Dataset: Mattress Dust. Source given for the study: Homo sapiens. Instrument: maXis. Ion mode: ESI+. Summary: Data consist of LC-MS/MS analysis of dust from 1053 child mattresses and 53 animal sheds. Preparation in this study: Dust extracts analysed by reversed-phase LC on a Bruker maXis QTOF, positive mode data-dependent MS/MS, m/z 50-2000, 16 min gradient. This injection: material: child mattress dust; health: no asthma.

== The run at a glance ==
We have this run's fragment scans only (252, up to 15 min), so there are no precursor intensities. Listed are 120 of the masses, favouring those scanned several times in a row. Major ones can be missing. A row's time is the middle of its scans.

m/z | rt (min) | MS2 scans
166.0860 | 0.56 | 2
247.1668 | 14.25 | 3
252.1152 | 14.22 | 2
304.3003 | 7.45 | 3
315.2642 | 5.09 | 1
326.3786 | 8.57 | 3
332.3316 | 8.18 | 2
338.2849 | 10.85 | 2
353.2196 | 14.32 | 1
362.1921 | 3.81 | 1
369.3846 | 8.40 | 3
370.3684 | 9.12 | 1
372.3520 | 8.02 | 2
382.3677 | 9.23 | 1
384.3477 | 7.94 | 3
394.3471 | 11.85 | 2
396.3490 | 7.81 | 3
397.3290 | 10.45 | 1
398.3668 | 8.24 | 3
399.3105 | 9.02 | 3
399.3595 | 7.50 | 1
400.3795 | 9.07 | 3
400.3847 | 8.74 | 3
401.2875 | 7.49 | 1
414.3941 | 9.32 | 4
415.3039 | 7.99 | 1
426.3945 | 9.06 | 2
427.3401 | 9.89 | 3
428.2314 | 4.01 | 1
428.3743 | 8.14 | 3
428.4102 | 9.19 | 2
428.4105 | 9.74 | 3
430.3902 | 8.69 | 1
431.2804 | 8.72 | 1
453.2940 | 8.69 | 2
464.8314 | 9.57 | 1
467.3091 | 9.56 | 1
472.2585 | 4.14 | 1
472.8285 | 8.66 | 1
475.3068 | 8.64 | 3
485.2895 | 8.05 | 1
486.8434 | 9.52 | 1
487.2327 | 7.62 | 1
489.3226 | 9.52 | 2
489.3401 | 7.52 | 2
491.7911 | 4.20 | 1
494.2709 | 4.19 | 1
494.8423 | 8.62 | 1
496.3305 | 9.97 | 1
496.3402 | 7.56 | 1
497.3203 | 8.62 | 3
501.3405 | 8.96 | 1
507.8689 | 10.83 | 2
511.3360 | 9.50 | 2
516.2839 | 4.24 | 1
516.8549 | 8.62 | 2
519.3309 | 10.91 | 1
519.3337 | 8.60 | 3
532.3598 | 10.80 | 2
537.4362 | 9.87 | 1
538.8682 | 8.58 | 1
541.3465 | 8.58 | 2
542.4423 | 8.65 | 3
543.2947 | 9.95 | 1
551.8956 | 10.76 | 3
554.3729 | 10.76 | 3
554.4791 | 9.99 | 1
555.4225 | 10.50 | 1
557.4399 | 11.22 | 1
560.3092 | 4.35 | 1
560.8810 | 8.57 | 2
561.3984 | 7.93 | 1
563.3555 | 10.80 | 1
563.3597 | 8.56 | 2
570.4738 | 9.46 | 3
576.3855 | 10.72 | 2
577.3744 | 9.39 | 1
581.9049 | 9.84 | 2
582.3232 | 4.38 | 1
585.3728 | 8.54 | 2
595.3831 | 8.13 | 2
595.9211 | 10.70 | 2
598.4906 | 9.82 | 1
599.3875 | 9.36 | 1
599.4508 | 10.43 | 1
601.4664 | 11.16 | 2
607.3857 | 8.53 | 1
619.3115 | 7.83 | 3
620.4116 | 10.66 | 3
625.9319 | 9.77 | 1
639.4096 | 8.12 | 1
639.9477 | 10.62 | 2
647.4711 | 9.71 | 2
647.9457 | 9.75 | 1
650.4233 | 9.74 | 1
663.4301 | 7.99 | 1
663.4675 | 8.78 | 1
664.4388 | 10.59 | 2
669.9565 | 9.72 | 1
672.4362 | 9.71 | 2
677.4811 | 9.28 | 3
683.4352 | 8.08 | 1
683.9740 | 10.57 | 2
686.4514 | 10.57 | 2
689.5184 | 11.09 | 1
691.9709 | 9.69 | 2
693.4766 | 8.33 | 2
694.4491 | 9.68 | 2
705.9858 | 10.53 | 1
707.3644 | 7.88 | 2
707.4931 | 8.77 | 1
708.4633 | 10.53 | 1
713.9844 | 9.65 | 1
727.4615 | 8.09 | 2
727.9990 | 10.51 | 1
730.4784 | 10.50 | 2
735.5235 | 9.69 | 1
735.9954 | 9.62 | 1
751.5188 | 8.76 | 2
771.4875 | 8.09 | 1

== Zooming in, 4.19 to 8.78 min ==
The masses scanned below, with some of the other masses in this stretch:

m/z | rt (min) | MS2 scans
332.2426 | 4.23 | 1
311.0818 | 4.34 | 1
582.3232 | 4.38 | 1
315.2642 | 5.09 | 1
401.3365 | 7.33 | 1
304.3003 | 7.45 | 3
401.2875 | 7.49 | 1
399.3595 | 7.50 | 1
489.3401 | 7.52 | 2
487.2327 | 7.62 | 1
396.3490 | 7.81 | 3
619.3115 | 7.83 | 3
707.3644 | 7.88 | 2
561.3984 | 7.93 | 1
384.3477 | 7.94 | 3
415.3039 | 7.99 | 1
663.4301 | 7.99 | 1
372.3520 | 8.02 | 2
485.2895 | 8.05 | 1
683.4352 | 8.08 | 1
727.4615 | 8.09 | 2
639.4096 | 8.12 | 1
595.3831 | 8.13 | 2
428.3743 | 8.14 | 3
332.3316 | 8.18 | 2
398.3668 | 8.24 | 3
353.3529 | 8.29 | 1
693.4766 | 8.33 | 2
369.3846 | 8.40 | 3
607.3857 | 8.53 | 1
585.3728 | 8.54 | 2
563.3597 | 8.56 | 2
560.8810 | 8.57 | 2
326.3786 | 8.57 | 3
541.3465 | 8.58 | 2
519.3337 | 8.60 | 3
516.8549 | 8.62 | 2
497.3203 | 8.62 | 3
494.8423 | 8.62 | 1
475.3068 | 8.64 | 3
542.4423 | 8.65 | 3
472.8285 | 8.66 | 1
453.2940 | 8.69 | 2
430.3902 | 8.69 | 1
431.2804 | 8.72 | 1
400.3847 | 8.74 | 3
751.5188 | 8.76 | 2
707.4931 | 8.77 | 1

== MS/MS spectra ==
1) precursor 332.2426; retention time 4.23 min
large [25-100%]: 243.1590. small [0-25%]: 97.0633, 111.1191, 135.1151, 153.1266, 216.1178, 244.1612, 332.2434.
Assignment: Ion C17H34NO5+, likely [M]+ of C17H34NO5; structure open. Confidence 0.73.
Peaks:
97.0633 C6H9O+
135.1151 C10H15+
153.1266 C10H17O+ (loss of C7H17NO4)
243.1590 C13H23O4+ (loss of C4H11NO)
332.2434 precursor
Candidates for C17H34NO5 [M]+, with the chance of each:
C[N+](C)(CCO)CCOC(=O)CCCCCCCCCC(=O)O (in silico) (0.16)
none of these (0.84)

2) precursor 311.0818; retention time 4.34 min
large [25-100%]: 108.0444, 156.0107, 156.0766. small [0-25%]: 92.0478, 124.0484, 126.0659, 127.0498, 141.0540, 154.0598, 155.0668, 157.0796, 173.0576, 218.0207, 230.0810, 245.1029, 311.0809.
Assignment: Likely Sulfadimethoxine, COc1cc(NS(=O)(=O)c2ccc(N)cc2)nc(OC)n1 (C12H14N4O4S, [M+H]+). Confidence 0.78. Class: Benzene and substituted derivatives.
Peaks:
92.0478 C6H6N+ from *c1ccc(N)cc1
108.0444 C6H6NO+
126.0659 C5H8N3O+ (loss of C7H7NO3S)
127.0498 C5H7N2O2+ (loss of C7H8N2O2S)
141.0540 C7H9O3+ (loss of C5H6N4OS)
154.0598 C6H8N3O2+ from *Nc1cc(OC)nc(OC)n1
156.0107 C6H6NO2S+ from *S(=O)(=O)c1ccc(N)cc1
156.0766 C6H10N3O2+ from *Nc1cc(OC)nc(OC)n1
245.1029 C12H13N4O2+ (loss of H2O2S)
311.0809 precursor
Candidates for C12H14N4O4S [M+H]+, with the chance of each:
Sulfadimethoxine, COc1cc(NS(=O)(=O)c2ccc(N)cc2)nc(OC)n1 (0.78)
sulphamoprine, COc1cc(OC)nc(NS(=O)(=O)c2ccc(N)cc2)n1 (0.09)
Sulfadoxine, COc1ncnc(NS(=O)(=O)c2ccc(N)cc2)c1OC (0.05)
none of these (0.08)

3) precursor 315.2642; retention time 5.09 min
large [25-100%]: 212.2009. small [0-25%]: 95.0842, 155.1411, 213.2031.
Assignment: [M+H]+ of C17H34N2O3; best candidate, uncertain: 2-[3-(decanoylamino)propyl-dimethylazaniumyl]acetate, CCCCCCCCCC(=O)NCCC[N+](C)(C)CC(=O)[O-]. Confidence 0.54.
Peaks:
95.0842 C7H11+
155.1411 C10H19O+ (loss of C7H16N2O2)
212.2009 C13H26NO+ (loss of C4H9NO2)
Candidates for C17H34N2O3 [M+H]+, with the chance of each:
2-[3-(decanoylamino)propyl-dimethylazaniumyl]acetate, CCCCCCCCCC(=O)NCCC[N+](C)(C)CC(=O)[O-] (0.54)
none of these (0.46)

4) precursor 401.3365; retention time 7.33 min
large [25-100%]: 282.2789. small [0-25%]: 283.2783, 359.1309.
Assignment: [M+H]+ of C22H44N2O4; a weak lead is CCCCCCCCCCCCCCCC(=O)NCCN(CCO)CC(=O)O or something close to it. A better scan would help confirm this. Confidence 0.57.
Peaks:
282.2789 C18H36NO+ (loss of C4H9NO3)

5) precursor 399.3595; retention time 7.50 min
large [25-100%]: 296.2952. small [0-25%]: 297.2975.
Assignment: Likely pendecamaine, CCCCCCCCCCCCCCCC(=O)NCCC[N+](C)(C)CC(=O)[O-] or a close isomer (C23H46N2O3, [M+H]+). Confidence 0.80.
Peaks:
296.2952 C19H38NO+ (loss of C4H9NO2)

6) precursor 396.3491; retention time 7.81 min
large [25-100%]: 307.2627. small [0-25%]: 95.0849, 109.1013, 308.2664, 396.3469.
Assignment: Ion formula probably C24H46NO3+. Confidence 0.63.
Peaks:
95.0849 C7H11+
109.1013 C8H13+
307.2627 C20H35O2+ (loss of C4H11NO)
396.3469 precursor
Candidates for C24H46NO3 [M]+, with the chance of each:
CCCCCC=CCC=CCCCCCCCC(=O)OCC[N+](C)(C)CCO (in silico) (0.16)
none of these (0.84)

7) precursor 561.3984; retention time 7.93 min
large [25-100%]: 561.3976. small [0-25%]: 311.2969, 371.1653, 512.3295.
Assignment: Ion formula probably C28H58NaO9+. Another ion of the same compound would help confirm this.

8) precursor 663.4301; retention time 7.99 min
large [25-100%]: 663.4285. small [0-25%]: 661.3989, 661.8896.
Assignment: Ion formula probably C32H64NaO12+. A better scan would help confirm this.

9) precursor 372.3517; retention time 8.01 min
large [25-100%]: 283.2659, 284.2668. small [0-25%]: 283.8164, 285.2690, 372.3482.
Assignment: [M]+ of C22H46NO3; a weak lead is 2-hexadecanoyloxyethyl-(2-hydroxyethyl)-dimethylazanium, CCCCCCCCCCCCCCCC(=O)OCC[N+](C)(C)CCO or something close to it. Confidence 0.63.
Peaks:
283.2659 C18H35O2+ (loss of C4H11NO)
372.3482 precursor

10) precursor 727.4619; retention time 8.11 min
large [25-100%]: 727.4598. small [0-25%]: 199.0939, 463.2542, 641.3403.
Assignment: [M+Na]+ of C37H68O12; a weak lead is CCCCCCCCCc1ccc(OCCOCCOCCOCCOCCOCCOCCOCCOCCOCCOCCO)cc1 or something close to it. Another ion of the same compound would help confirm this. Confidence 0.52.
Peaks:
199.0939 C8H16NaO4+
727.4598 precursor

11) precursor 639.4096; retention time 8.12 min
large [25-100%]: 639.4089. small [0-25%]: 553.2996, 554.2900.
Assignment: Ion formula probably C33H60NaO10+. A better scan would help confirm this.

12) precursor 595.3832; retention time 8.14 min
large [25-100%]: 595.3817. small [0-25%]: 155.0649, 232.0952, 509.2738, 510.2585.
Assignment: Ion formula probably C33H55O9+. A better scan would help confirm this. Confidence 0.90.
Peaks:
509.2738 C27H41O9+ (loss of C6H14)
595.3817 precursor

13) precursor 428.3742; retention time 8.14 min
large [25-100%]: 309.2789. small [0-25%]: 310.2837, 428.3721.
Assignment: [M]+ of C25H50NO4; a weak lead is CCCCCCCCC=CCCCCCCCC(=O)OCC[N+](C)(CCO)CCO or something close to it. Confidence 0.59.
Peaks:
309.2789 C20H37O2+ (loss of C5H13NO2)
428.3721 precursor

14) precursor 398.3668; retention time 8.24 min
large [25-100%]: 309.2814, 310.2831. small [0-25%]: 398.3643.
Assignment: [M]+ of C24H48NO3; a weak lead is CCCCCCCCC=CCCCCCCCC(=O)OCC[N+](C)(C)CCO or something close to it. Confidence 0.58. Class: Fatty Acyls.
Peaks:
309.2814 C20H37O2+ (loss of C4H11NO)
398.3643 precursor

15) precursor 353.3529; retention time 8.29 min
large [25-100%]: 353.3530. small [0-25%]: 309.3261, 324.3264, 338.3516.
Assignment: Ion C22H45N2O+, likely [M+H]+ of C22H44N2O; structure open. Confidence 0.75.
Peaks:
309.3261 C20H41N2+ (loss of C2H4O)
324.3264 C21H42NO+ (loss of CH3N)
353.3530 precursor
Candidates, with the chance of each:
2-(2-heptadecyl-4,5-dihydroimidazol-1-yl)ethanol, CCCCCCCCCCCCCCCCCC1=NCCN1CCO as [M+H]+ (0.43)
CCCCCCCCCCCCCCCC1=NCC[N+]1(CC)CCO as [M]+ (0.04)
none of these (0.53)

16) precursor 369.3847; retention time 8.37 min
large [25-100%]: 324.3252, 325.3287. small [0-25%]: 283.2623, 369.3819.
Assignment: Likely Stearamidopropyl dimethylamine, CCCCCCCCCCCCCCCCCC(=O)NCCCN(C)C or a close isomer (C23H48N2O, [M+H]+). Confidence 0.80.
Peaks:
324.3252 C21H42NO+ (loss of C2H7N)
369.3819 precursor

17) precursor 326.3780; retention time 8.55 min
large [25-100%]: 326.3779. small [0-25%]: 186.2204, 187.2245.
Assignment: [M]+ of C22H48N: Didecyl-dimethylammonium, CCCCCCCCCC[N+](C)(C)CCCCCCCCCC, or an isomer much like it. Confidence 0.96.
Peaks:
186.2204 C12H28N+ (loss of C10H20)
326.3779 precursor

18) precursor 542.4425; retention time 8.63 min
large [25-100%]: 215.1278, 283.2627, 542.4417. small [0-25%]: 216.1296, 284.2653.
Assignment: Ion formula probably C31H60NO6+. Confidence 0.67.
Peaks:
215.1278 C11H19O4+
283.2627 C18H35O2+
542.4417 precursor
Candidates for C31H60NO6 [M]+, with the chance of each:
CCCCCCCCCCCCCCCC(=O)OCC[N+](C)(C)CCOC(=O)CCCCCCCC(=O)O (in silico) (0.15)
none of these (0.85)

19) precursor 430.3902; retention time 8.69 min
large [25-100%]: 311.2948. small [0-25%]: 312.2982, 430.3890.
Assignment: [M]+ of C25H52NO4; a weak lead is bis(2-hydroxyethyl)-methyl-(2-octadecanoyloxyethyl)azanium, CCCCCCCCCCCCCCCCCC(=O)OCC[N+](C)(CCO)CCO or something close to it. Confidence 0.62.
Peaks:
311.2948 C20H39O2+ (loss of C5H13NO2)
430.3890 precursor

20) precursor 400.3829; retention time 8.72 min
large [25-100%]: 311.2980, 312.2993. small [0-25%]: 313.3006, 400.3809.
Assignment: Ion formula probably C24H50NO3+. A better scan would help confirm this. Much of the strong signal is not assigned to this ion.

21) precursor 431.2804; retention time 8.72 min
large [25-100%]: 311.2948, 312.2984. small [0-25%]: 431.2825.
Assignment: Ion formula C26H39O5+; adduct and structure open. A better scan would help confirm this.

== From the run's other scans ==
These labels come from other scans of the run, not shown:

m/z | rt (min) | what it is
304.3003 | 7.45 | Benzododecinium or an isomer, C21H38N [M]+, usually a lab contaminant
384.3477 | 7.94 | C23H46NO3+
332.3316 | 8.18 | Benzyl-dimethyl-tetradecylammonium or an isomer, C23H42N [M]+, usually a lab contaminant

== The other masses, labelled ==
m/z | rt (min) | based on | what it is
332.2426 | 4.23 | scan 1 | probably C17H34NO5 [M]+
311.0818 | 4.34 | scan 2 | likely Sulfadimethoxine, C12H14N4O4S [M+H]+, often an added standard
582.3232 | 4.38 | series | probably an ethoxylated polymer, in a series 44.026 Da apart in neutral mass
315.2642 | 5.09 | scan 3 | tentatively 2-[3-(decanoylamino)propyl-dimethylazaniumyl]acetate, C17H34N2O3 [M+H]+, usually a lab contaminant
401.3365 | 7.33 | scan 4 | tentatively CCCCCCCCCCCCCCCC(=O)NCCN(CCO)CC(=O)O or an isomer, C22H44N2O4 [M+H]+, usually a lab contaminant
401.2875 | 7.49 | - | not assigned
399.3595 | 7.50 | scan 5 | likely pendecamaine or an isomer, C23H46N2O3 [M+H]+, usually a lab contaminant
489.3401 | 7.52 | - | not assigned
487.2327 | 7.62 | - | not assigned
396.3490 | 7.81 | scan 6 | tentatively C24H46NO3+
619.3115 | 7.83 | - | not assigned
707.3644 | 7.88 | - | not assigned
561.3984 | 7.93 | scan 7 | tentatively C28H58NaO9+
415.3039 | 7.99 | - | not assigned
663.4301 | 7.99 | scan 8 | tentatively C32H64NaO12+
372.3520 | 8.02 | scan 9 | tentatively 2-hexadecanoyloxyethyl-(2-hydroxyethyl)-dimethylazanium or an isomer, C22H46NO3 [M]+
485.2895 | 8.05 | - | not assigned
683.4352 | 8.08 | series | probably an ethoxylated polymer, in a series 44.026 Da apart in neutral mass
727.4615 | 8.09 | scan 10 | tentatively CCCCCCCCCc1ccc(OCCOCCOCCOCCOCCOCCOCCOCCOCCOCCOCCO)cc1 or an isomer, C37H68O12 [M+Na]+, usually a lab contaminant
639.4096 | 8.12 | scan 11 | tentatively C33H60NaO10+, in a PEG-type series, so probably a contaminant
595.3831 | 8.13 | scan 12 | tentatively C33H55O9+, in a PEG-type series, so probably a contaminant
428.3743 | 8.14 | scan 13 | tentatively CCCCCCCCC=CCCCCCCCC(=O)OCC[N+](C)(CCO)CCO or an isomer, C25H50NO4 [M]+, usually a lab contaminant
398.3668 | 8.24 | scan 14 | tentatively CCCCCCCCC=CCCCCCCCC(=O)OCC[N+](C)(C)CCO or an isomer, C24H48NO3 [M]+, usually a lab contaminant
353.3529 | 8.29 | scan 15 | probably C22H44N2O [M+H]+
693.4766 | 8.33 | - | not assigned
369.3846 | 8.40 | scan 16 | likely Stearamidopropyl dimethylamine or an isomer, C23H48N2O [M+H]+, usually a lab contaminant
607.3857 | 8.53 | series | probably an ethoxylated polymer, in a series 44.026 Da apart in neutral mass
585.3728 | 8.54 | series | probably an ethoxylated polymer, in a series 44.026 Da apart in neutral mass
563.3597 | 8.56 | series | probably an ethoxylated polymer, in a series 44.026 Da apart in neutral mass
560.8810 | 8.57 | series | probably an ethoxylated polymer, in a series 44.026 Da apart in neutral mass
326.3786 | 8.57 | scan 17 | Didecyl-dimethylammonium or an isomer, C22H48N [M]+, usually a lab contaminant
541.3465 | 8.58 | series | probably an ethoxylated polymer, in a series 44.026 Da apart in neutral mass
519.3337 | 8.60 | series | probably an ethoxylated polymer, in a series 44.026 Da apart in neutral mass
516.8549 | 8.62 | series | probably an ethoxylated polymer, in a series 44.026 Da apart in neutral mass
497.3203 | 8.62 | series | probably an ethoxylated polymer, in a series 44.026 Da apart in neutral mass
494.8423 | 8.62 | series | probably an ethoxylated polymer, in a series 44.026 Da apart in neutral mass
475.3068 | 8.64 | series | probably an ethoxylated polymer, in a series 44.026 Da apart in neutral mass
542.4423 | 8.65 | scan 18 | tentatively C31H60NO6+
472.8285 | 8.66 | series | probably an ethoxylated polymer, in a series 44.026 Da apart in neutral mass
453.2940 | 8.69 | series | probably an ethoxylated polymer, in a series 44.026 Da apart in neutral mass
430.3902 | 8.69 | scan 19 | tentatively bis(2-hydroxyethyl)-methyl-(2-octadecanoyloxyethyl)azanium or an isomer, C25H52NO4 [M]+, usually a lab contaminant
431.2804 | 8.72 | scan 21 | probably C26H39O5+, in a PEG-type series, so probably a contaminant
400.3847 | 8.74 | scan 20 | tentatively C24H50NO3+ (the spectrum may be mixed)
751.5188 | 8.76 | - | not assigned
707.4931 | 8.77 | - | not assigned